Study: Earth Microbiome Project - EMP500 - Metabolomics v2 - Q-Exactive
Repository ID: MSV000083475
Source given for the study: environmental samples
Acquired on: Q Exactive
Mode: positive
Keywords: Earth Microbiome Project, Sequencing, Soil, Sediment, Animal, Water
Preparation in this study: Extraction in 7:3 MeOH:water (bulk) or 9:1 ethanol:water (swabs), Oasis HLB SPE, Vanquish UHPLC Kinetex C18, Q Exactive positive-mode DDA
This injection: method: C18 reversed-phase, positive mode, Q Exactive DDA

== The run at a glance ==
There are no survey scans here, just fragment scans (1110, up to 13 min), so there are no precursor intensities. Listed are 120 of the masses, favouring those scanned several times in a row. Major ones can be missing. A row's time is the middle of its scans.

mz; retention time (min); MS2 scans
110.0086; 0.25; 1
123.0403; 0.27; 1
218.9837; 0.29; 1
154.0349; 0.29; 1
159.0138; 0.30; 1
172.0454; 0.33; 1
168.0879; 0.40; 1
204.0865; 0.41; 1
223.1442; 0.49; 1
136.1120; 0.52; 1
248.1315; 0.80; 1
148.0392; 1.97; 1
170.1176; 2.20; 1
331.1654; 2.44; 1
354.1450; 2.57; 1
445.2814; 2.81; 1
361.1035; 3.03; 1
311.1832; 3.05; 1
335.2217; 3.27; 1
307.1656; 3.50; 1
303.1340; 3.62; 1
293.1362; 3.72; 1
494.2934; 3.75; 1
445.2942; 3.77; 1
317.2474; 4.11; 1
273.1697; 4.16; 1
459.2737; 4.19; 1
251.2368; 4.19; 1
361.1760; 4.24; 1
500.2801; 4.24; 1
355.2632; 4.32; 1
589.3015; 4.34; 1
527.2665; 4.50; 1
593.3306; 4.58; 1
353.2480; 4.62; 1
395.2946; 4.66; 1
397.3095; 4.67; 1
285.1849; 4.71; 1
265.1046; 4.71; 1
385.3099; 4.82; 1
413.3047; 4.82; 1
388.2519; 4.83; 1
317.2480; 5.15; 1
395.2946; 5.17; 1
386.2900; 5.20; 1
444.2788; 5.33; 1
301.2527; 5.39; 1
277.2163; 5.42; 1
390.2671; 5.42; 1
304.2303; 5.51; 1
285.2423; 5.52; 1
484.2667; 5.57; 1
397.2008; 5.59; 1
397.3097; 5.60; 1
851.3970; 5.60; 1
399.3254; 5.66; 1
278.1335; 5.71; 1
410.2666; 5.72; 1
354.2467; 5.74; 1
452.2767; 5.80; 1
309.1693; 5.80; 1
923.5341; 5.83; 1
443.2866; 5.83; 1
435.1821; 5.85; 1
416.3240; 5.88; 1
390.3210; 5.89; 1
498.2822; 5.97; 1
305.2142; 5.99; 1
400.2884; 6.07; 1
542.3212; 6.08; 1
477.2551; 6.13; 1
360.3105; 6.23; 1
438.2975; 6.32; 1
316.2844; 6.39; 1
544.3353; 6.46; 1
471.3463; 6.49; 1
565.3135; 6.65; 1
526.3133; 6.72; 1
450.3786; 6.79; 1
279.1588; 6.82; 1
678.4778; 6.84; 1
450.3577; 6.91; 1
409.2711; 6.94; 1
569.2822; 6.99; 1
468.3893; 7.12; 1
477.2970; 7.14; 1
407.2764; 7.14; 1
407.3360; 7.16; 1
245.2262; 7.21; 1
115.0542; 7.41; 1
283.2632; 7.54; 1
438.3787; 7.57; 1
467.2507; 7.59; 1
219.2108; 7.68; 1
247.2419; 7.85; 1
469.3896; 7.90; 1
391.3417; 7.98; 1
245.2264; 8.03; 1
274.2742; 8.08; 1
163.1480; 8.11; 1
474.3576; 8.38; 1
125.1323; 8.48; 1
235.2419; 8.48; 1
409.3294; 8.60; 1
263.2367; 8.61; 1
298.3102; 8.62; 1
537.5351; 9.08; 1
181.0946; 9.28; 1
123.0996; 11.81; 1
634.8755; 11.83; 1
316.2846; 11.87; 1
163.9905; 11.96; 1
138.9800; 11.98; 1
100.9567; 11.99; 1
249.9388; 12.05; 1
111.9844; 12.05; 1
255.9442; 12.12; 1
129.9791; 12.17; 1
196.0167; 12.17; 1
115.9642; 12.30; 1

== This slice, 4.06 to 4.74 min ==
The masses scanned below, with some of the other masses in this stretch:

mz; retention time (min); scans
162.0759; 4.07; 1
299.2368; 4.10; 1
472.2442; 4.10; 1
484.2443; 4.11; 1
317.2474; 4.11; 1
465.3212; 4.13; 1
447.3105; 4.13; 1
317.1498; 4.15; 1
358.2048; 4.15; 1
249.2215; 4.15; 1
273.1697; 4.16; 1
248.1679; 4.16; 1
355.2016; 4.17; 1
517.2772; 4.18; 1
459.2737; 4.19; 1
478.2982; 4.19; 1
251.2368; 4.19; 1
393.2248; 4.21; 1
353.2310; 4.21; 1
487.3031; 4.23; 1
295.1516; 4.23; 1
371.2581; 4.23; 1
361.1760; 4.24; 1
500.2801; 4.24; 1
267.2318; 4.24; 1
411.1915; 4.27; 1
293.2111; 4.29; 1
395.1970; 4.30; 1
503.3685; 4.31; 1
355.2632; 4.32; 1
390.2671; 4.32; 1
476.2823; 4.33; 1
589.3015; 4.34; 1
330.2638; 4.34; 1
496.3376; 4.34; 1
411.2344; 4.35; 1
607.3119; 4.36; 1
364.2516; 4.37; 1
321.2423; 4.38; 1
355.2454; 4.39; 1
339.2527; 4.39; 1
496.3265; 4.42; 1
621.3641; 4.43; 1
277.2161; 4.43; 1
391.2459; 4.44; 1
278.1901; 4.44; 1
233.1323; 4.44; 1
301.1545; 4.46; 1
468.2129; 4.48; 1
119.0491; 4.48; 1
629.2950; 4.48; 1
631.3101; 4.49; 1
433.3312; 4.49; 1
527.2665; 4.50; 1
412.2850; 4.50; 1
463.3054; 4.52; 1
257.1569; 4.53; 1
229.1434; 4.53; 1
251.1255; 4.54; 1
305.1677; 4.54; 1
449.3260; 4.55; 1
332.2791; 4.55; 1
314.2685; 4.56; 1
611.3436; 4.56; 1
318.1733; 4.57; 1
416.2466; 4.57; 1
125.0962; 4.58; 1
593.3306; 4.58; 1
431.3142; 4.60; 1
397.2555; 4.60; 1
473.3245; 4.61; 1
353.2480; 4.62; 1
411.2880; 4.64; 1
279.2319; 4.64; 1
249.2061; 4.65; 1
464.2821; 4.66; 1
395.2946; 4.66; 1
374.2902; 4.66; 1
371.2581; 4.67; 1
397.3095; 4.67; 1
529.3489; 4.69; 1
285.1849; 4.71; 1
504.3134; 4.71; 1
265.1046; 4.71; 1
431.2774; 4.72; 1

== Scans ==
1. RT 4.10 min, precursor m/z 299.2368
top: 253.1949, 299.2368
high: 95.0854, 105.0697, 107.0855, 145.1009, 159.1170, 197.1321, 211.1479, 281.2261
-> Composition C21H31O+; not identified further.

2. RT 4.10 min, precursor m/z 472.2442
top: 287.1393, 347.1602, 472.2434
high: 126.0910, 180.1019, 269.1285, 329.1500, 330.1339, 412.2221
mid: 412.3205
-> Ion C25H34N3O6+, likely [M+H]+ of C25H33N3O6; structure open. Class: Tetrapyrroles and derivatives.

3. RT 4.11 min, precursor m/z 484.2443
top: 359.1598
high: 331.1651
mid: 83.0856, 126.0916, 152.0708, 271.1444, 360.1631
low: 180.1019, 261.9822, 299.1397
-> Composition C26H34N3O6+; not identified further. Class: Tetrapyrroles and derivatives.

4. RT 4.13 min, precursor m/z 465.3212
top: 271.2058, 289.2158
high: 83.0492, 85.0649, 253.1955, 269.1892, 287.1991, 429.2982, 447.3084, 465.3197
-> Ion C27H45O6+, likely [M+H]+ of C27H44O6; structure open.

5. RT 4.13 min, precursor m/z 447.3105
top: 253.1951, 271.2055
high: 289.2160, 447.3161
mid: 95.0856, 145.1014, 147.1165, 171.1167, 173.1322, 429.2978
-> Appears at about the same time as scan 4, and the two masses fit one molecule, C27H44O6, as [M+H]+ there and [M+H-H2O]+ here. So this ion is probably C27H43O5+.

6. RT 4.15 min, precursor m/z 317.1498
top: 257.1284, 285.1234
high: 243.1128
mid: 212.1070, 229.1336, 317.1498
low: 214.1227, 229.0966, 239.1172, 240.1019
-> Ion C17H21N2O4+, likely [M+H]+ of C17H20N2O4; structure open.

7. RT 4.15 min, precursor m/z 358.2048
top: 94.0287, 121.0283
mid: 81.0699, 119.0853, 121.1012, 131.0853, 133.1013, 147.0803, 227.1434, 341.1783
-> Ion formula probably C18H32NO4S+.

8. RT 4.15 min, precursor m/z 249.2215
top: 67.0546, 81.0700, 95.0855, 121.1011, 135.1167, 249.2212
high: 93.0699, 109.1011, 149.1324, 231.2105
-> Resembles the [M+H-H2O]+ spectrum of FA 16:1 (m/z 237.2213); the precursor differs by +C. That gives C17H29O+. The link is tentative.

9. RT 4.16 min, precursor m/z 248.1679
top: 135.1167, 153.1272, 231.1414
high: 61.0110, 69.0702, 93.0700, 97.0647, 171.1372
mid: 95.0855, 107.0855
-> Composition C12H26NO2S+; not identified further.

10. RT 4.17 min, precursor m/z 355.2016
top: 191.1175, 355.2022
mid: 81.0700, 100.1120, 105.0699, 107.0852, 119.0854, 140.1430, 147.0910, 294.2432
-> Ion formula probably C21H27N2O3+.

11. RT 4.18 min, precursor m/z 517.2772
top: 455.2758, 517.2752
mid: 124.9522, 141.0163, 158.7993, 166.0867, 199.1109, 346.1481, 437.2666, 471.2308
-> Ion formula probably C27H42NaO8+.

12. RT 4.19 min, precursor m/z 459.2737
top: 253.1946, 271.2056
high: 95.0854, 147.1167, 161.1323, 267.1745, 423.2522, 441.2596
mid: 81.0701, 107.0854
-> Composition C27H39O6+; not identified further.

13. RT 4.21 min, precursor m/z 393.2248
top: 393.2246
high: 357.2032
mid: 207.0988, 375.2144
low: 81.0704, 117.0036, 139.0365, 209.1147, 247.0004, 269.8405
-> Ion C20H34NaO6+, likely [M+Na]+ of C20H34O6; structure open. Class: Fatty Acyls.

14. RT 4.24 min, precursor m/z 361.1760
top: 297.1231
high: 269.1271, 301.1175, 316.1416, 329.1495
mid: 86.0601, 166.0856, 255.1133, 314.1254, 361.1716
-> Ion C19H25N2O5+, likely [M+H]+ of C19H24N2O5; structure open.

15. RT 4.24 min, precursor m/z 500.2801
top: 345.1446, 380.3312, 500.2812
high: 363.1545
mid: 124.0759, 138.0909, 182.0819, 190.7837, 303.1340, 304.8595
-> Composition C27H43NNaO4S+; not identified further. This ion alone may not settle the call.

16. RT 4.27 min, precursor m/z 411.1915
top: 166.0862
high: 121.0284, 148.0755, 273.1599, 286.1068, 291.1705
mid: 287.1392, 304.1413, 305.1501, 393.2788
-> Ion C23H27N2O5+, likely [M+H]+ of C23H26N2O5; structure open. Class: Benzene and substituted derivatives.

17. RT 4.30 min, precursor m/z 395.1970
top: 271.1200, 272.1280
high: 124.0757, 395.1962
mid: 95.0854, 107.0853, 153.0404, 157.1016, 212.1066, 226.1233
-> Ion formula probably C23H27N2O4+.

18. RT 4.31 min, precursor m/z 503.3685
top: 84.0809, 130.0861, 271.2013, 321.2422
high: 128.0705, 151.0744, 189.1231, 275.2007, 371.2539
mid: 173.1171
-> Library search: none. Candidate ion formulas, none certain: C26H51N2O7+ 0.24. Fragments with one fitting formula: 173.1171 C9H17O3+, 130.0861 C6H12NO2+, 128.0705 C6H10NO2+, 84.0809 C5H10N+. Commonly read as 84.0809 (lysine or pipecolate immonium), though other structures fit.

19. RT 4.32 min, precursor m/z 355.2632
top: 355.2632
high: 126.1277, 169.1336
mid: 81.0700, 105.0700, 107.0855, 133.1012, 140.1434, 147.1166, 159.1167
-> Ion formula probably C24H35O2+.
Candidates for C24H38O4 [M+H-2H2O]+, with the chance of each:
7alpha-hydroxy-3-oxo-5beta-cholan-24-oate, CC(CCC(=O)O)C1CCC2C3C(O)CC4CC(=O)CCC4(C)C3CCC12C: 0.06
CC(CCC(=O)O)C1CCC2C3CC(=O)C4CC(O)CCC4(C)C3CCC12C: 0.05
Apocholic acid, CC(CCC(=O)O)C1CCC2=C3CCC4CC(O)CCC4(C)C3CC(O)C21C: 0.04
something else: 0.85

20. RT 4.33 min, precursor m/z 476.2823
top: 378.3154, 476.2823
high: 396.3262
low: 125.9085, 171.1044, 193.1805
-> Ion formula probably C27H42NO4S+. Class: Steroids and steroid derivatives.

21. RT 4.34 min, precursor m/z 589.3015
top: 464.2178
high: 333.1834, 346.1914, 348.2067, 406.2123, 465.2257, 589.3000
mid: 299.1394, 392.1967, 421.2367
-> Ion C33H41N4O6+, likely [M+H]+ of C33H40N4O6; structure open. Class: Tetrapyrroles and derivatives.
Candidates for C33H40N4O6 [M+H]+, with the chance of each:
CC=C1C(=CC2=NC(=Cc3[nH]c(CC4NC(=O)C(CC)=C4C)c(C)c3CCC(=O)O)C(CCC(=O)O)=C2C)NC(=O)C1C (in silico): 0.10
something else: 0.90

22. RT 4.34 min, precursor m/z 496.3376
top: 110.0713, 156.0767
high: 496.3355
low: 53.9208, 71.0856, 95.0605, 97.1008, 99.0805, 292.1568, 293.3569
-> Ion formula probably C26H46N3O6+. This ion alone may not settle the call.

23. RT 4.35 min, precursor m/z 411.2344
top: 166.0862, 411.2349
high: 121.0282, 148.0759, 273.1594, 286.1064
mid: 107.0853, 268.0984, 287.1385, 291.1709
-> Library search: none. No confident formula. Fragments with one fitting formula: 107.0853 C8H11+.

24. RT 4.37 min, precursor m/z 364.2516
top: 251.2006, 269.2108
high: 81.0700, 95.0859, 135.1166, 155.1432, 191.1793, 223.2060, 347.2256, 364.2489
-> Formula only (level 4): ion C18H38NO4S+; adduct uncertain.

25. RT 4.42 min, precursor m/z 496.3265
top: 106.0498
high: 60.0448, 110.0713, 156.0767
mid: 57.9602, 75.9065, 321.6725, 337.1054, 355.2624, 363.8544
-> Ion C27H46NO7+, likely [M+H]+ of C27H45NO7; structure open. Class: Steroids and steroid derivatives.
Candidates for C27H45NO7 [M+H]+, with the chance of each:
Ser-CA, CC(CCC(=O)NC(CO)C(=O)O)C1CCC2C3C(O)CC4CC(O)CCC4(C)C3CC(O)C12C: 0.10
something else: 0.90

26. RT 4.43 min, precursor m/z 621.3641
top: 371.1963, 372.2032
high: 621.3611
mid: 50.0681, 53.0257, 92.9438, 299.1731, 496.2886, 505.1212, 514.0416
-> Ion C35H49N4O6+, likely [M+H]+ of C35H48N4O6; structure open. Class: Tetrapyrroles and derivatives.
Candidates for C35H48N4O6 [M+H]+, with the chance of each:
CCC1=C(C)C(Cc2[nH]c(C=C3N=C(CC4NC(=O)C(C)C4CC)C(C)=C3CCC(=O)OC)c(CCC(=O)OC)c2C)NC1=O (in silico): 0.18
something else: 0.82

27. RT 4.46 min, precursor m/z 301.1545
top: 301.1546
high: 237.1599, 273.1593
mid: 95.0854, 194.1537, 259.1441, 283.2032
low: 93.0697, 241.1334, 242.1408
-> Composition C17H21N2O3+; not identified further. This scan alone may not settle the call.

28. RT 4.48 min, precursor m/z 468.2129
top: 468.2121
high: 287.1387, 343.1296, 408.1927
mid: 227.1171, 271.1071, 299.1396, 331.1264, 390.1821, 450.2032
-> Ion C25H30N3O6+, likely [M+H]+ of C25H29N3O6; structure open. Class: Tetrapyrroles and derivatives.
Candidates for C25H29N3O6 [M+H]+, with the chance of each:
CCC1=C(C)C(=Cc2[nH]c(C=C3NC(=O)C(C)=C3CCC(=O)O)c(CCC(=O)O)c2C)NC1=O (in silico): 0.10
CCC1=C(C)C(=O)NC1=Cc1[nH]c(C=C2NC(=O)C(C)=C2CCC(=O)O)c(CCC(=O)O)c1C (in silico): 0.03
something else: 0.87

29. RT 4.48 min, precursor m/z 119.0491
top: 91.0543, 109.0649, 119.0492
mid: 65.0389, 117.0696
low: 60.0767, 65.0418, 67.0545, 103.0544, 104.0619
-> Composition C8H7O+; not identified further.

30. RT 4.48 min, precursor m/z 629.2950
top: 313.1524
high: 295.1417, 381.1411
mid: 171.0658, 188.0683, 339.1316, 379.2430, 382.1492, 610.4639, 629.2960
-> Ion C33H42N4NaO7+, likely [M+Na]+ of C33H42N4O7; structure open. Class: Tetrapyrroles and derivatives.

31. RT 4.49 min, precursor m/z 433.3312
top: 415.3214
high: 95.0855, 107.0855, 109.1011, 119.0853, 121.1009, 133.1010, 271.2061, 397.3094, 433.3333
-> Level 3: related to the [M+H-H2O]+ ion of Deoxycholic acid, CC(CCC(=O)O)C1CCC2C3CCC4CC(O)CCC4(C)C3CC(O)C12C, with +C3H6O (+58.0419 Da). Ion formula C27H45O4+. The scaffold is a hypothesis.

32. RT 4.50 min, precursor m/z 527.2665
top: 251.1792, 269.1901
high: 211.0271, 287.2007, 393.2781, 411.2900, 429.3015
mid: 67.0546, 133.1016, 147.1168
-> Ion formula probably C27H43O8S+. Class: Steroids and steroid derivatives.

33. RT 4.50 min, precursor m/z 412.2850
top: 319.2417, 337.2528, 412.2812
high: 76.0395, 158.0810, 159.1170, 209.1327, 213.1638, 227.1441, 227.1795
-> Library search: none. Candidate ion formulas, none certain: C26H38NO3+ 0.75. Mass differences fit C2H5NO2 to 337.2528. Fragments with one fitting formula: 159.1170 C12H15+, 158.0810 C7H12NO3+, 76.0395 C2H6NO2+.

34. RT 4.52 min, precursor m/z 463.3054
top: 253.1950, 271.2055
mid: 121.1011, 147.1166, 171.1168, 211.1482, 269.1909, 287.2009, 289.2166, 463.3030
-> Composition C27H43O6+; not identified further.

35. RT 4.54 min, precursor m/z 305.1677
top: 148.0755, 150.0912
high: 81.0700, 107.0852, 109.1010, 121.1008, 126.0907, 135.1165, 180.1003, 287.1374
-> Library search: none. No confident formula. Fragments with one fitting formula: 150.0912 C9H12NO+, 121.1008 C9H13+, 109.1010 C8H13+, 107.0852 C8H11+, 81.0700 C6H9+.

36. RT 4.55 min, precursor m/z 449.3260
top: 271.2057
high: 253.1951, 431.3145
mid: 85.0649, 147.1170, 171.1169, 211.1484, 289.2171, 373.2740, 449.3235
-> Composition C27H45O5+; not identified further. Class: Steroids and steroid derivatives.

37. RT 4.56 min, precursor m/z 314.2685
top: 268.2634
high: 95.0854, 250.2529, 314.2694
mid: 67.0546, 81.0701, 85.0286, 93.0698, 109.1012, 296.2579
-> Composition C18H36NO3+; not identified further.

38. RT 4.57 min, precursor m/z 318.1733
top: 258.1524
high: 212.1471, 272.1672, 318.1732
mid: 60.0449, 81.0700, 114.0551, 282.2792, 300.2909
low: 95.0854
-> Ion C15H28NO4S+, likely [M+H]+ of C15H27NO4S; structure open. Class: Carboxylic acids and derivatives.

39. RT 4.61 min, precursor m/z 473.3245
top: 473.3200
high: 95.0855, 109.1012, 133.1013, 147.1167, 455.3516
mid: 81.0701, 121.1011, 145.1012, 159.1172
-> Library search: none. Candidate ion formulas, none certain: C29H45O5+ 0.33. Fragments with one fitting formula: 147.1167 C11H15+, 133.1013 C10H13+, 109.1012 C8H13+, 95.0855 C7H11+, 81.0701 C6H9+.

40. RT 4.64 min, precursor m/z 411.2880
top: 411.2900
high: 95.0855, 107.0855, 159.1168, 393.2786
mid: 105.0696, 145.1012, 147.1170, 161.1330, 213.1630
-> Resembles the [M+H-H2O]+ spectrum of Iloprost (CC#CCC(C)C(O)C=CC1C(O)CC2CC(=CCCCC(=O)O)CC21, m/z 343.2268); the precursor differs by +C5H8. Ion formula C27H39O3+. The formula is firmer than the structure.

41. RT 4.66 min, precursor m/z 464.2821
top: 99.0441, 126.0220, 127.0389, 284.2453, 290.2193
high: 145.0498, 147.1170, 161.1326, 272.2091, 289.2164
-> Ion formula probably C26H42NO4S+.

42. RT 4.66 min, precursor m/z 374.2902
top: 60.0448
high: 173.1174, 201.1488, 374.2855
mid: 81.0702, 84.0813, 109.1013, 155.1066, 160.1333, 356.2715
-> Composition C20H40NO5+; not identified further.

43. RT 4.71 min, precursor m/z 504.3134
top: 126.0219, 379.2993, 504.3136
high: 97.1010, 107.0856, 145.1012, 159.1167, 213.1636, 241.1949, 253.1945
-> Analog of FA 22:6 amide of taurine; mass difference +68.0626, +C5H8. That gives C29H45NO4S ([M+H]+). The scaffold is a hypothesis.

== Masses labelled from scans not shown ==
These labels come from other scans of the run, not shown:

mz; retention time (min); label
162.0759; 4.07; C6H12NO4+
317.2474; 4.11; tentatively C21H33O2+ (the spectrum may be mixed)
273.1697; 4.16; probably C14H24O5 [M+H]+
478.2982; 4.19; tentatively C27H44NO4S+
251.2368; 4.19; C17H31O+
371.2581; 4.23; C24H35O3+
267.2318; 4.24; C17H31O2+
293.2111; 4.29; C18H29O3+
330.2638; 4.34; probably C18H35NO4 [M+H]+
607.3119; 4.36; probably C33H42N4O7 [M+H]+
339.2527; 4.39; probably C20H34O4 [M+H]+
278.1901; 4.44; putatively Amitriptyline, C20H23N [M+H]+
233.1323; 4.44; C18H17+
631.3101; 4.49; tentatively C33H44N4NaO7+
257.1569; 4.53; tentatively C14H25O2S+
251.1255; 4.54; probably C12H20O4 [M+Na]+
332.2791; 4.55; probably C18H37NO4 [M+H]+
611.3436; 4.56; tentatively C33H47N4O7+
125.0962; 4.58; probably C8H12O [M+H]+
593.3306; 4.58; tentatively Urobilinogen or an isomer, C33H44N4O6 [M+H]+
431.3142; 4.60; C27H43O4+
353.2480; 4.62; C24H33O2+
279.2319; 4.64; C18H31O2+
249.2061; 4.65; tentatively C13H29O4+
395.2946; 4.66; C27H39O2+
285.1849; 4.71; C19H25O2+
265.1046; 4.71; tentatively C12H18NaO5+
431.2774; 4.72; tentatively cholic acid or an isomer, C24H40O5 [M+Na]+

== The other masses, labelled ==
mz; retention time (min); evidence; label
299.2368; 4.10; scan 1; C21H31O+
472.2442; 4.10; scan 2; probably C25H33N3O6 [M+H]+
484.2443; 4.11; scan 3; C26H34N3O6+
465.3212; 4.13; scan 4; probably C27H44O6 [M+H]+
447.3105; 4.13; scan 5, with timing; probably [M+H-H2O]+ of the molecule that gives 465.3212 (C27H44O6)
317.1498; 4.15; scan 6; probably C17H20N2O4 [M+H]+
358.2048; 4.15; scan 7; tentatively C18H32NO4S+
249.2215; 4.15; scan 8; C17H29O+
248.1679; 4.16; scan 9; C12H26NO2S+
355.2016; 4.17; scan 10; tentatively C21H27N2O3+
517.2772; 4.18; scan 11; tentatively C27H42NaO8+
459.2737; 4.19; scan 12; C27H39O6+
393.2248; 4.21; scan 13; probably C20H34O6 [M+Na]+
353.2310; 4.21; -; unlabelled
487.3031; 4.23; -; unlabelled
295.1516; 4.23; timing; probably [M+Na]+ of the molecule that gives 273.1697 (C14H24O5)
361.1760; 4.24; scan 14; probably C19H24N2O5 [M+H]+
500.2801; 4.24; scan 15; probably C27H43NNaO4S+
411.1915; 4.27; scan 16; probably C23H26N2O5 [M+H]+
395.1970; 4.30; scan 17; tentatively C23H27N2O4+
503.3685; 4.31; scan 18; unlabelled
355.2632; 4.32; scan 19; tentatively C24H35O2+
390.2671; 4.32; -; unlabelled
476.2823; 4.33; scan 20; tentatively C27H42NO4S+
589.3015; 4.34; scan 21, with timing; probably [M+H-H2O]+ of the molecule that gives 607.3119 (C33H42N4O7)
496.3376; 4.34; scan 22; tentatively C26H46N3O6+
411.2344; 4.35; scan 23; unlabelled
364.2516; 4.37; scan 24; C18H38NO4S+
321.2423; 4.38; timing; probably [M+H-H2O]+ of the molecule that gives 339.2527 (C20H34O4)
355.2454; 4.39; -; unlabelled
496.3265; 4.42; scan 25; probably C27H45NO7 [M+H]+
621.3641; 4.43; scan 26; probably C35H48N4O6 [M+H]+
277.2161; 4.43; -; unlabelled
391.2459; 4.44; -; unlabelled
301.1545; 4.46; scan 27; probably C17H21N2O3+
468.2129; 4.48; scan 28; probably C25H29N3O6 [M+H]+
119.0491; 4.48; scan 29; C8H7O+
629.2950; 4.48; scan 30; probably C33H42N4O7 [M+Na]+
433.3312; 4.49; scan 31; C27H45O4+
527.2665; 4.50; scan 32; tentatively C27H43O8S+
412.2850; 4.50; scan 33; unlabelled
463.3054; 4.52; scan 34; C27H43O6+
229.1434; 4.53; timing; probably [M+H]+ of the molecule that gives 251.1255 (C12H20O4)
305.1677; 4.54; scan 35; unlabelled
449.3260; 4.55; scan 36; C27H45O5+
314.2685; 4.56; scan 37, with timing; probably [M+H-H2O]+ of the molecule that gives 332.2791 (C18H37NO4)
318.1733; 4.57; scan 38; probably C15H27NO4S [M+H]+
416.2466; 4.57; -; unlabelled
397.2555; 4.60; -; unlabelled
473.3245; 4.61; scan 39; unlabelled
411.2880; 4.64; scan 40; C27H39O3+
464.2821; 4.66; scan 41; tentatively C26H42NO4S+
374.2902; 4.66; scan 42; C20H40NO5+
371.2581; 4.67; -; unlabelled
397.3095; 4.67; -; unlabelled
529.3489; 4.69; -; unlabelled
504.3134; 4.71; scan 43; probably C29H45NO4S [M+H]+

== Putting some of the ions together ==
- At 4.13 min, 2 masses probably come from one molecule, C27H44O6: 465.3212 [M+H]+ and 447.3105 [M+H-H2O]+.
- At 4.16 min, 2 masses probably come from one molecule, C14H24O5: 273.1697 [M+H]+ and 295.1516 [M+Na]+.
- At 4.36 min, 2 masses probably come from one molecule, C33H42N4O7: 607.3119 [M+H]+ and 589.3015 [M+H-H2O]+.
- At 4.39 min, 2 masses probably come from one molecule, C20H34O4: 339.2527 [M+H]+ and 321.2423 [M+H-H2O]+.
- At 4.54 min, 2 masses probably come from one molecule, C12H20O4: 251.1255 [M+Na]+ and 229.1434 [M+H]+.
- At 4.55 min, 2 masses probably come from one molecule, C18H37NO4: 332.2791 [M+H]+ and 314.2685 [M+H-H2O]+.